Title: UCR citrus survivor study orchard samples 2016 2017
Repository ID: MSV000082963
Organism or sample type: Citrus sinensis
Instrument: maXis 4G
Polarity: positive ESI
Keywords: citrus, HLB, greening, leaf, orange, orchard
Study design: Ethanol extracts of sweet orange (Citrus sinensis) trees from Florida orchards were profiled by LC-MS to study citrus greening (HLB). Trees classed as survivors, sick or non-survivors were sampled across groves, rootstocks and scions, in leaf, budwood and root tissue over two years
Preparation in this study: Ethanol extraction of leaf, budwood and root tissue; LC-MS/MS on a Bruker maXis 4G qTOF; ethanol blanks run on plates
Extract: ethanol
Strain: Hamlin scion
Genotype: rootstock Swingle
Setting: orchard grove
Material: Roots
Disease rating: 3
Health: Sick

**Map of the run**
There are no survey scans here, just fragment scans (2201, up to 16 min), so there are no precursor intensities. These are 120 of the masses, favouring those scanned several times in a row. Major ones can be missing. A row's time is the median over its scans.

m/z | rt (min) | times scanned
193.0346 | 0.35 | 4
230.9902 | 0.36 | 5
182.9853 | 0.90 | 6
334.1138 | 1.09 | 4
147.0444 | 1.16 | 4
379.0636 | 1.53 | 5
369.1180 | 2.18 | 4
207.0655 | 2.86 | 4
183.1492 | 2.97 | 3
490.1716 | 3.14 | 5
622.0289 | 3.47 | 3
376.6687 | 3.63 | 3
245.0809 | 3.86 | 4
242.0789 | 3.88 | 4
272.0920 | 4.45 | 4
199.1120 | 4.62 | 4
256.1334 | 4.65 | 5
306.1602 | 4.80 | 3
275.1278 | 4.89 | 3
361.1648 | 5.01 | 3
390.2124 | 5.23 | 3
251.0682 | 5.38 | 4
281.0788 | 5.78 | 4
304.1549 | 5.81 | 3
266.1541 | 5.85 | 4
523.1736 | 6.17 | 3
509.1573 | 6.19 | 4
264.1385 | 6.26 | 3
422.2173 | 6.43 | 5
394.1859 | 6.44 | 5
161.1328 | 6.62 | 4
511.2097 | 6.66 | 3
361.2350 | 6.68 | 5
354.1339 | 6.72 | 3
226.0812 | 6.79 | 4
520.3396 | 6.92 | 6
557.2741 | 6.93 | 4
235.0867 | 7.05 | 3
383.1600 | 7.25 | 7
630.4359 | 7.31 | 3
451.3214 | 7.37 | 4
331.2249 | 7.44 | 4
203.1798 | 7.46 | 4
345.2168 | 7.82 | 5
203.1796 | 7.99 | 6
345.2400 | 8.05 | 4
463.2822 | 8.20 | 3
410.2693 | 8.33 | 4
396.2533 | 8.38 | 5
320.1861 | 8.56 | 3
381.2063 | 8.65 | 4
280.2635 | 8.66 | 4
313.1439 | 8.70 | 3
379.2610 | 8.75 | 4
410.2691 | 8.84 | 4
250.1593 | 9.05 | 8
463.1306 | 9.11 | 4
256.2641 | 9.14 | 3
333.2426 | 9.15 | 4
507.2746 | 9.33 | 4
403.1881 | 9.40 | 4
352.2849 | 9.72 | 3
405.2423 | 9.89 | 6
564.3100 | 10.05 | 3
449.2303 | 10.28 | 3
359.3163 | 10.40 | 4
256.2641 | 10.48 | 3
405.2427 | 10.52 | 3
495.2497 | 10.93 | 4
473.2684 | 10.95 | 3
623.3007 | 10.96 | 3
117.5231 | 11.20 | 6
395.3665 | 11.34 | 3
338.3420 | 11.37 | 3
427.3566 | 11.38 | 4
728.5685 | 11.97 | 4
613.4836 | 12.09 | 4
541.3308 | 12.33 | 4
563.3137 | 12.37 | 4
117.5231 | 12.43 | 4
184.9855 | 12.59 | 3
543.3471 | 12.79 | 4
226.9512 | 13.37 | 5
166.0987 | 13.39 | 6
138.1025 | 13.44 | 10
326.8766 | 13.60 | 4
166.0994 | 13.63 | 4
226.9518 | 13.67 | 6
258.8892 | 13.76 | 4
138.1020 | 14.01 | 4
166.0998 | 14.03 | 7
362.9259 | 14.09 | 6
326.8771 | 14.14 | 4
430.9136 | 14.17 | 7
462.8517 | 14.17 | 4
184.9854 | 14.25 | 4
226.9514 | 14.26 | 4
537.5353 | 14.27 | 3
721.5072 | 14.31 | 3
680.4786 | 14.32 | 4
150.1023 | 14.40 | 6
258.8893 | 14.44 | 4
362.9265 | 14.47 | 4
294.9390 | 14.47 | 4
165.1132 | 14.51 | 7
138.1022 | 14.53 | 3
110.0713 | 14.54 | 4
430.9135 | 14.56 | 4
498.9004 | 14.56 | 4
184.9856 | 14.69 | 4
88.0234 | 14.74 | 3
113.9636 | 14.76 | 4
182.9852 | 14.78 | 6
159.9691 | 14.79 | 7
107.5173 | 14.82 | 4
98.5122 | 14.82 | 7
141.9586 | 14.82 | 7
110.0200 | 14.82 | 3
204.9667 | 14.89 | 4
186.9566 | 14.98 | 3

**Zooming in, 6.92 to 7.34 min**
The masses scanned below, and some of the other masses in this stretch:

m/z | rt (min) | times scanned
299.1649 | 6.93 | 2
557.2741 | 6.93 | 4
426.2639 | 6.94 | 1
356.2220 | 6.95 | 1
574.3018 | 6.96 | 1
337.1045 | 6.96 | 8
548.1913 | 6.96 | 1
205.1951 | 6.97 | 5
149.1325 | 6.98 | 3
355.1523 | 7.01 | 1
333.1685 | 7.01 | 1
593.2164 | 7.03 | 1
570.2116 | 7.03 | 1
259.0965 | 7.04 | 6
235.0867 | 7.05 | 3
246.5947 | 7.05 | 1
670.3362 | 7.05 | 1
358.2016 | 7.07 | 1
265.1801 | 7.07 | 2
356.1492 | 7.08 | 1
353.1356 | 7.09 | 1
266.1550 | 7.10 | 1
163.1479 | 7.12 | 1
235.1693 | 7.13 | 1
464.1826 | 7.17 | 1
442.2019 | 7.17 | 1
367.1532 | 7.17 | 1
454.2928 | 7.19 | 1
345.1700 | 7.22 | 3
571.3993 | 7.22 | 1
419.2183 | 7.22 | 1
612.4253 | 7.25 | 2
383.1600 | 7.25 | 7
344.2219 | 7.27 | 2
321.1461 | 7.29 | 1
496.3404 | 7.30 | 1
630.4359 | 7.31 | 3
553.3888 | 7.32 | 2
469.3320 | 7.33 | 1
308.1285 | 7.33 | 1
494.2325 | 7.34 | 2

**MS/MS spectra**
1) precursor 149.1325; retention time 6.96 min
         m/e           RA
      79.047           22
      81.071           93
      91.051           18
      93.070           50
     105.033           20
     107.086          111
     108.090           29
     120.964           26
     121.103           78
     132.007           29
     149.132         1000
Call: The ion is C11H17+. A better scan would help confirm this.
Annotated peaks: 149.132 precursor; 121.103 C9H13+ (loss of C2H4); 107.086 C8H11+ (loss of C3H6); 93.070 C7H9+ (loss of C4H8)

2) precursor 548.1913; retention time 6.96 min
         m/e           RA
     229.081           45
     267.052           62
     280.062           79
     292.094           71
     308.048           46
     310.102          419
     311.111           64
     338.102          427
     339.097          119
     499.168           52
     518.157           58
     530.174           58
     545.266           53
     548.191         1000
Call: C30H30NO9+; most likely C30H29NO9 as [M+H]+. No structure assigned. A better scan would help confirm this.
Annotated peaks: 548.191 precursor; 338.102 C19H16NO5+; 311.111 C15H19O7+; 280.062 C16H10NO4+; 267.052 C12H11O7+
Candidates for C30H29NO9 [M+H]+, with the chance of each: COc1cc(C2Oc3ccc4c(=O)c5c(O)cc6c(c5n(C)c4c3OC2CO)C=CC(C)(C)O6)cc(OC)c1O (0.26); something else (0.74)

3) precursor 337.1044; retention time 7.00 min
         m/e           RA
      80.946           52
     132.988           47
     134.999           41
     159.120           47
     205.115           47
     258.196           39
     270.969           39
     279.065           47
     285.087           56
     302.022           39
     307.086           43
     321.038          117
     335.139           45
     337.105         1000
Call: Tentative composition C18H18NaO5+. This ion alone may not settle the call.

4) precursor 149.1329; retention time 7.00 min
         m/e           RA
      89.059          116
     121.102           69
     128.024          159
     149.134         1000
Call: Tentative composition C11H17+. A better scan would help confirm this.

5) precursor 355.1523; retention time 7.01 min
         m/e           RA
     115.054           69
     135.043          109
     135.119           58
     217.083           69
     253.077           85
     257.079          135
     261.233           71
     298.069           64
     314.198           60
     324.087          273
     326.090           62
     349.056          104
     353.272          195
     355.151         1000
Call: Tentative composition C19H24NaO5+. This ion alone may not settle the call.

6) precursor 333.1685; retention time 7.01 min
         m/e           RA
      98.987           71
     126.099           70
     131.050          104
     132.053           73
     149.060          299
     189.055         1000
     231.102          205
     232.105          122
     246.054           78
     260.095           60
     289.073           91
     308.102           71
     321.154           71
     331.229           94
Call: Tentative composition C19H25O5+.
Annotated peaks: 231.102 C14H15O3+; 189.055 C11H9O3+; 149.060 C9H9O2+; 131.050 C9H7O+

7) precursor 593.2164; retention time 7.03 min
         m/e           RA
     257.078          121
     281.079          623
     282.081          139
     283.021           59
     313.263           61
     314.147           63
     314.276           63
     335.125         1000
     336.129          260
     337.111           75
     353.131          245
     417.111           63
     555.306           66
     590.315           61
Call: C34H34NaO8+; most likely C34H34O8 as [M+Na]+. No structure assigned.
Annotated peaks: 417.111 C26H18NaO4+; 283.021 C13H8NaO6+; 257.078 C13H14NaO4+

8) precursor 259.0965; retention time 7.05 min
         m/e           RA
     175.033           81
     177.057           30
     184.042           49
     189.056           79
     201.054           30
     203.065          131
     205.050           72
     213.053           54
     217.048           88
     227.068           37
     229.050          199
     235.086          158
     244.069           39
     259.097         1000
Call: C15H15O4+; most likely C15H14O4 as [M+H]+. No structure assigned.

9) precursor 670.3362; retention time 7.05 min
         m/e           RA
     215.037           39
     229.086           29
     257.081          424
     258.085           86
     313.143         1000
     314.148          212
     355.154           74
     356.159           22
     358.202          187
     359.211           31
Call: Tentative composition C40H48NO8+. This ion alone may not settle the call.
Annotated peaks: 358.202 C21H28NO4+; 355.154 C21H23O5+; 313.143 C19H21O4+; 257.081 C15H13O4+

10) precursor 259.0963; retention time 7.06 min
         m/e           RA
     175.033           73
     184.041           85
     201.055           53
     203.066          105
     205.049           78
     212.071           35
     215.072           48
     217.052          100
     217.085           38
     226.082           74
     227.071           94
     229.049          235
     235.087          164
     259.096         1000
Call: C15H15O4+; most likely C15H14O4 as [M+H]+. No structure assigned.

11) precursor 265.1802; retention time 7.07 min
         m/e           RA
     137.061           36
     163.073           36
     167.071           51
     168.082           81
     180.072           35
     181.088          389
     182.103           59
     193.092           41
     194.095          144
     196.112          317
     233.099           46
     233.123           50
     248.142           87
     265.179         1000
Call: Tentative composition C16H25O3+. A better scan would help confirm this.

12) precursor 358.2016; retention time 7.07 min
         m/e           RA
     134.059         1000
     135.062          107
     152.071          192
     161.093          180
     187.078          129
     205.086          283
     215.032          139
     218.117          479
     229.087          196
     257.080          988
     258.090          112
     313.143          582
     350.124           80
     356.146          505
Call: Tentative composition C21H28NO4+.
Annotated peaks: 313.143 C19H21O4+ (loss of C2H7N); 257.080 C15H13O4+; 229.087 C14H13O3+; 218.117 C13H16NO2+; 215.032 C12H7O4+; 205.086 C12H13O3+; 152.071 C8H10NO2+; 134.059 C8H8NO+

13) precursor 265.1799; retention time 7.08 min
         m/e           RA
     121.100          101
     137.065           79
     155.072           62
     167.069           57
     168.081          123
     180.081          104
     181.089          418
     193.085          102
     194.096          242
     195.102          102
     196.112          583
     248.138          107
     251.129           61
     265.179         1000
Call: Tentative composition C16H25O3+. Some main peaks are unassigned, so the spectrum may be mixed.

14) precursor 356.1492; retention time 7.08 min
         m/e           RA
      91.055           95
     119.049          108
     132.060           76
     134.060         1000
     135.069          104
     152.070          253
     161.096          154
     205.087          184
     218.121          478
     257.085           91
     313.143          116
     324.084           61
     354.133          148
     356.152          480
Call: C20H22NO5+; most likely C20H21NO5 as [M+H]+. No structure assigned.
Annotated peaks: 356.152 precursor; 313.143 C19H21O4+ (loss of HNCO); 205.087 C12H13O3+; 161.096 C11H13O+; 152.070 C8H10NO2+; 134.060 C8H8NO+; 119.049 C8H7O+; 91.055 C7H7+

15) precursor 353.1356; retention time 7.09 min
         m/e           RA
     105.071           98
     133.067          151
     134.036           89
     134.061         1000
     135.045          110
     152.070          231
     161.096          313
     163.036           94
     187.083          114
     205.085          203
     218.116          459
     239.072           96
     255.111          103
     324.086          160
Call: Tentative composition C21H21O5+. A better scan would help confirm this. Some main peaks are unassigned, so the spectrum may be mixed.

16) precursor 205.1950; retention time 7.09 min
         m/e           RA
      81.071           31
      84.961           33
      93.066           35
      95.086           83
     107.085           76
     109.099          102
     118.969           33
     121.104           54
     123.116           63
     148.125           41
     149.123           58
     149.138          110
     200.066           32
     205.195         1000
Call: The ion is C15H25+.

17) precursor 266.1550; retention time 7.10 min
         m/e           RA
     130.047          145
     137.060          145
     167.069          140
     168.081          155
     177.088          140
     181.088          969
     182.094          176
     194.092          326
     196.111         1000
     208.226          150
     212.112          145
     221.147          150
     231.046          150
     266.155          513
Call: Tentative composition C18H20NO+.

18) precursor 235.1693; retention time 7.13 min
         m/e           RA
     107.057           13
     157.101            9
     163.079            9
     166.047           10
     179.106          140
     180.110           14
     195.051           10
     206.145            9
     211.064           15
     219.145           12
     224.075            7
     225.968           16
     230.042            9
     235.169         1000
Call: C15H23O2+; most likely C15H22O2 as [M+H]+. No structure assigned.
Annotated peaks: 235.169 precursor; 179.106 C11H15O2+ (loss of C4H8); 157.101 C12H13+

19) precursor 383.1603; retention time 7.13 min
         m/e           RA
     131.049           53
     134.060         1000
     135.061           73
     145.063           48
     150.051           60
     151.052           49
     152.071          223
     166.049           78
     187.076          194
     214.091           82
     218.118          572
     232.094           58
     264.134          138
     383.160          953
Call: C21H23N2O5+; most likely C21H22N2O5 as [M+H]+. No structure assigned.
Annotated peaks: 383.160 precursor; 218.118 C13H16NO2+; 187.076 C12H11O2+; 166.049 C8H8NO3+; 152.071 C8H10NO2+; 134.060 C8H8NO+; 131.049 C9H7O+

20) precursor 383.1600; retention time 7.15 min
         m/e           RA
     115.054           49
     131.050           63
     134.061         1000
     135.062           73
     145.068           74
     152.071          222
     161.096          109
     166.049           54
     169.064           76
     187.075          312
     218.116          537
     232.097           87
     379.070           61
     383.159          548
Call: C21H23N2O5+; most likely C21H22N2O5 as [M+H]+. No structure assigned.
Annotated peaks: 383.159 precursor; 232.097 C13H14NO3+; 187.075 C12H11O2+; 169.064 C12H9O+; 166.049 C8H8NO3+; 161.096 C11H13O+; 152.071 C8H10NO2+; 134.061 C8H8NO+; 131.050 C9H7O+; 115.054 C9H7+

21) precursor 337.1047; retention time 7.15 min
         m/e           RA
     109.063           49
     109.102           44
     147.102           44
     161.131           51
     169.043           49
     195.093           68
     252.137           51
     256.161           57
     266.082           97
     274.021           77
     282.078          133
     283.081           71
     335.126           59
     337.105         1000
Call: Tentative composition C18H18NaO5+. This ion alone may not settle the call.

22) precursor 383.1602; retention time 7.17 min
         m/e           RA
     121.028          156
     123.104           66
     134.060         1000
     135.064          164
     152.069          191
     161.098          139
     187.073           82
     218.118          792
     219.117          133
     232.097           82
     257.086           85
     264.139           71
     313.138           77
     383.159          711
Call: C21H23N2O5+; most likely C21H22N2O5 as [M+H]+. No structure assigned.
Annotated peaks: 383.159 precursor; 264.139 C18H18NO+; 232.097 C13H14NO3+; 219.117 C17H15+; 218.118 C13H16NO2+; 134.060 C8H8NO+; 121.028 C7H5O2+

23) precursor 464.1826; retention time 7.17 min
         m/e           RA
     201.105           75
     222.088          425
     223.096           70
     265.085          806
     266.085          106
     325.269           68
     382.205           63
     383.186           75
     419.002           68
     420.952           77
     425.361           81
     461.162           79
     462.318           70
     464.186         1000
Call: Tentative formulas, best first: C23H31NO7P+ 0.11. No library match.

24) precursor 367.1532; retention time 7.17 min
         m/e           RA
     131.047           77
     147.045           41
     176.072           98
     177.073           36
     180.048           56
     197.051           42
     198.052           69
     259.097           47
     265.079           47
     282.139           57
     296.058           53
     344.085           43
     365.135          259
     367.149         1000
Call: Tentative composition C20H24NaO5+. A better scan would help confirm this.

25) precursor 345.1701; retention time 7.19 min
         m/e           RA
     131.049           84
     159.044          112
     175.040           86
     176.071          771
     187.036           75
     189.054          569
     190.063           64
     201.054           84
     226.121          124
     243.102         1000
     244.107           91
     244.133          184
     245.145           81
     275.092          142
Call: C20H25O5+; most likely C20H24O5 as [M+H]+. No structure assigned.
Annotated peaks: 275.092 C15H15O5+ (loss of C5H10); 243.102 C15H15O3+; 201.054 C12H9O3+; 189.054 C11H9O3+; 175.040 C10H7O3+; 159.044 C10H7O2+; 131.049 C9H7O+
Candidates for C20H24O5 [M+H]+, with the chance of each: C=C(C)C(COC(=O)CC(C)C)c1c(OC)ccc2ccc(=O)oc12 (0.07); COc1ccc2ccc(=O)oc2c1CC=C(C)COC(=O)CC(C)C (0.05); something else (0.88)

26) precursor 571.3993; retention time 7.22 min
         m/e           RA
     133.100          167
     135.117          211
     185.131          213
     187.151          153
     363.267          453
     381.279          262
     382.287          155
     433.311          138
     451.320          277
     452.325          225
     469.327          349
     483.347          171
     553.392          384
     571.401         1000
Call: Tentative composition C35H55O6+.
Annotated peaks: 571.401 precursor; 553.392 C35H53O5+ (loss of H2O); 483.347 C31H47O4+ (loss of C4H8O2); 469.327 C30H45O4+; 451.320 C30H43O3+; 381.279 C26H37O2+; 363.267 C26H35O+; 185.131 C14H17+; 135.117 C10H15+; 133.100 C10H13+

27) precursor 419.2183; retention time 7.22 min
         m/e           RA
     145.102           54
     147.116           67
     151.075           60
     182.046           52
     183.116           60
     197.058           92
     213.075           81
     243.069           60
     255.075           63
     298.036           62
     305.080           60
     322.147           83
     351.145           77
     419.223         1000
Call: Low-mass fragments fit 145.102 C11H13+. Tentative formulas, best first: C22H31N2O6+ 0.10. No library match.

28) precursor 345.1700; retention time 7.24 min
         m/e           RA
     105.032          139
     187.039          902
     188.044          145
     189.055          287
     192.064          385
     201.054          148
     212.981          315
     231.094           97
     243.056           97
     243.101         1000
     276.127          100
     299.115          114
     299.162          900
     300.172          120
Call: The ion is C20H25O5+.
Annotated peaks: 299.162 C19H23O3+ (loss of CH2O2); 243.101 C15H15O3+; 201.054 C12H9O3+; 189.055 C11H9O3+; 187.039 C11H7O3+; 105.032 C7H5O+

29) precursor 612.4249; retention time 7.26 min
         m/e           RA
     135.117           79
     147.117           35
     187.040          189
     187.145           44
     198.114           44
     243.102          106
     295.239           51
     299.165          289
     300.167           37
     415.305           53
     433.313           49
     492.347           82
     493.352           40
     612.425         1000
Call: Tentative composition C37H58NO6+.
Annotated peaks: 612.425 precursor; 492.347 C32H46NO3+; 433.313 C30H41O2+; 415.305 C23H43O6+; 299.165 C19H23O3+; 243.102 C15H15O3+; 198.114 C10H16NO3+; 187.040 C11H7O3+; 147.117 C11H15+; 135.117 C10H15+

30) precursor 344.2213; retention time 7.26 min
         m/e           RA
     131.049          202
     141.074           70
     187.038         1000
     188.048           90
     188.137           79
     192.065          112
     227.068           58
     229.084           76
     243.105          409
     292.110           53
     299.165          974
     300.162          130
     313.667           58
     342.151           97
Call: Tentative composition C21H30NO3+.
Annotated peaks: 299.165 C19H23O3+ (loss of C2H7N); 192.065 C10H10NO3+; 187.038 C11H7O3+; 131.049 C9H7O+

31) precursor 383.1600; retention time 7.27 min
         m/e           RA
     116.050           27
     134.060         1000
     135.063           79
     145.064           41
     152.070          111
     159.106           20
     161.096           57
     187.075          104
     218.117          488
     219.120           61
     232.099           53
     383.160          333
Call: C21H23N2O5+; most likely C21H22N2O5 as [M+H]+. No structure assigned.
Annotated peaks: 383.160 precursor; 232.099 C13H14NO3+; 218.117 C13H16NO2+; 187.075 C12H11O2+; 161.096 C11H13O+; 152.070 C8H10NO2+; 145.064 C10H9O+; 134.060 C8H8NO+

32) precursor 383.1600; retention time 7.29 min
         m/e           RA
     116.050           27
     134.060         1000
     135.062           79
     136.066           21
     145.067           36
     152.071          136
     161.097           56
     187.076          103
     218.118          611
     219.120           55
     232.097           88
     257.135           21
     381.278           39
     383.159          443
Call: C21H23N2O5+; most likely C21H22N2O5 as [M+H]+. No structure assigned.
Annotated peaks: 383.159 precursor; 232.097 C13H14NO3+; 218.118 C13H16NO2+; 187.076 C12H11O2+; 161.097 C11H13O+; 152.071 C8H10NO2+; 134.060 C8H8NO+

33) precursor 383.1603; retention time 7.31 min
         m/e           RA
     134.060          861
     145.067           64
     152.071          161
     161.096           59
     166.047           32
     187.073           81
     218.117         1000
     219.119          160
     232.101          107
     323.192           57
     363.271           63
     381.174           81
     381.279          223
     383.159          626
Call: C21H23N2O5+; most likely C21H22N2O5 as [M+H]+. No structure assigned.
Annotated peaks: 383.159 precursor; 218.117 C13H16NO2+; 161.096 C11H13O+; 152.071 C8H10NO2+; 134.060 C8H8NO+

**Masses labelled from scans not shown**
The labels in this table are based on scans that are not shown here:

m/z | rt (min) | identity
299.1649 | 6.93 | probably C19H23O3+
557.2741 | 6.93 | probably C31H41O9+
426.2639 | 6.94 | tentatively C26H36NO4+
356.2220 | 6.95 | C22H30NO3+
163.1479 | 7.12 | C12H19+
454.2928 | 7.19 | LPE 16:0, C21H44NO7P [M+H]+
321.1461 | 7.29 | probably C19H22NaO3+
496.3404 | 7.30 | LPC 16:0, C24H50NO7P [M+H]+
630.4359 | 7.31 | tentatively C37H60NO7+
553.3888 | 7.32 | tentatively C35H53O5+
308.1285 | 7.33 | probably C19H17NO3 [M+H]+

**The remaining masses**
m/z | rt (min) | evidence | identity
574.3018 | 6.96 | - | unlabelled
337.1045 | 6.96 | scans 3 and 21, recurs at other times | tentatively C18H18NaO5+ (perhaps background, or a peak's tail)
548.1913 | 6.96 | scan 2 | probably C30H29NO9 [M+H]+
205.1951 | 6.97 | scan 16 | probably C15H25+
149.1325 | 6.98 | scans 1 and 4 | probably C11H17+
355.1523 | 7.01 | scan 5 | tentatively C19H24NaO5+
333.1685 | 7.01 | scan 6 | tentatively C19H25O5+
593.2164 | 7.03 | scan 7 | probably C34H34O8 [M+Na]+
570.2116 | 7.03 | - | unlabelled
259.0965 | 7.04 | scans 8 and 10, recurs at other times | probably C15H14O4 [M+H]+ (perhaps background, or a peak's tail)
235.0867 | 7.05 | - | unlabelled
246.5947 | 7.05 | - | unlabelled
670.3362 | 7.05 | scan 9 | tentatively C40H48NO8+
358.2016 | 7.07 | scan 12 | tentatively C21H28NO4+
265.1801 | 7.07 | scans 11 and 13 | tentatively C16H25O3+
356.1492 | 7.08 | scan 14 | probably C20H21NO5 [M+H]+
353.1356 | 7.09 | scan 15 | tentatively C21H21O5+ (the spectrum may be mixed)
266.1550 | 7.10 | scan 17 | tentatively C18H20NO+
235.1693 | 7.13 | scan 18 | probably C15H22O2 [M+H]+
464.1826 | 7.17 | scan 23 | unlabelled
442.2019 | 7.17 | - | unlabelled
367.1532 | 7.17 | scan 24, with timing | probably [M+Na]+ of the molecule that gives 345.1700 (C20H24O5)
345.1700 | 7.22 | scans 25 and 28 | probably C20H24O5 [M+H]+
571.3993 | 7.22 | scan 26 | tentatively C35H55O6+
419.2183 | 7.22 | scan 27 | unlabelled
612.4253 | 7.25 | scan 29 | tentatively C37H58NO6+
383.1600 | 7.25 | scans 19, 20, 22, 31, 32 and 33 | probably C21H22N2O5 [M+H]+
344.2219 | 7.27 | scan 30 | tentatively C21H30NO3+
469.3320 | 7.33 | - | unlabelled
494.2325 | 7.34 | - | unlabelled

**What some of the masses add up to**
- At 7.22 min, 2 masses probably come from one molecule, C20H24O5: 345.1700 [M+H]+ and 367.1532 [M+Na]+.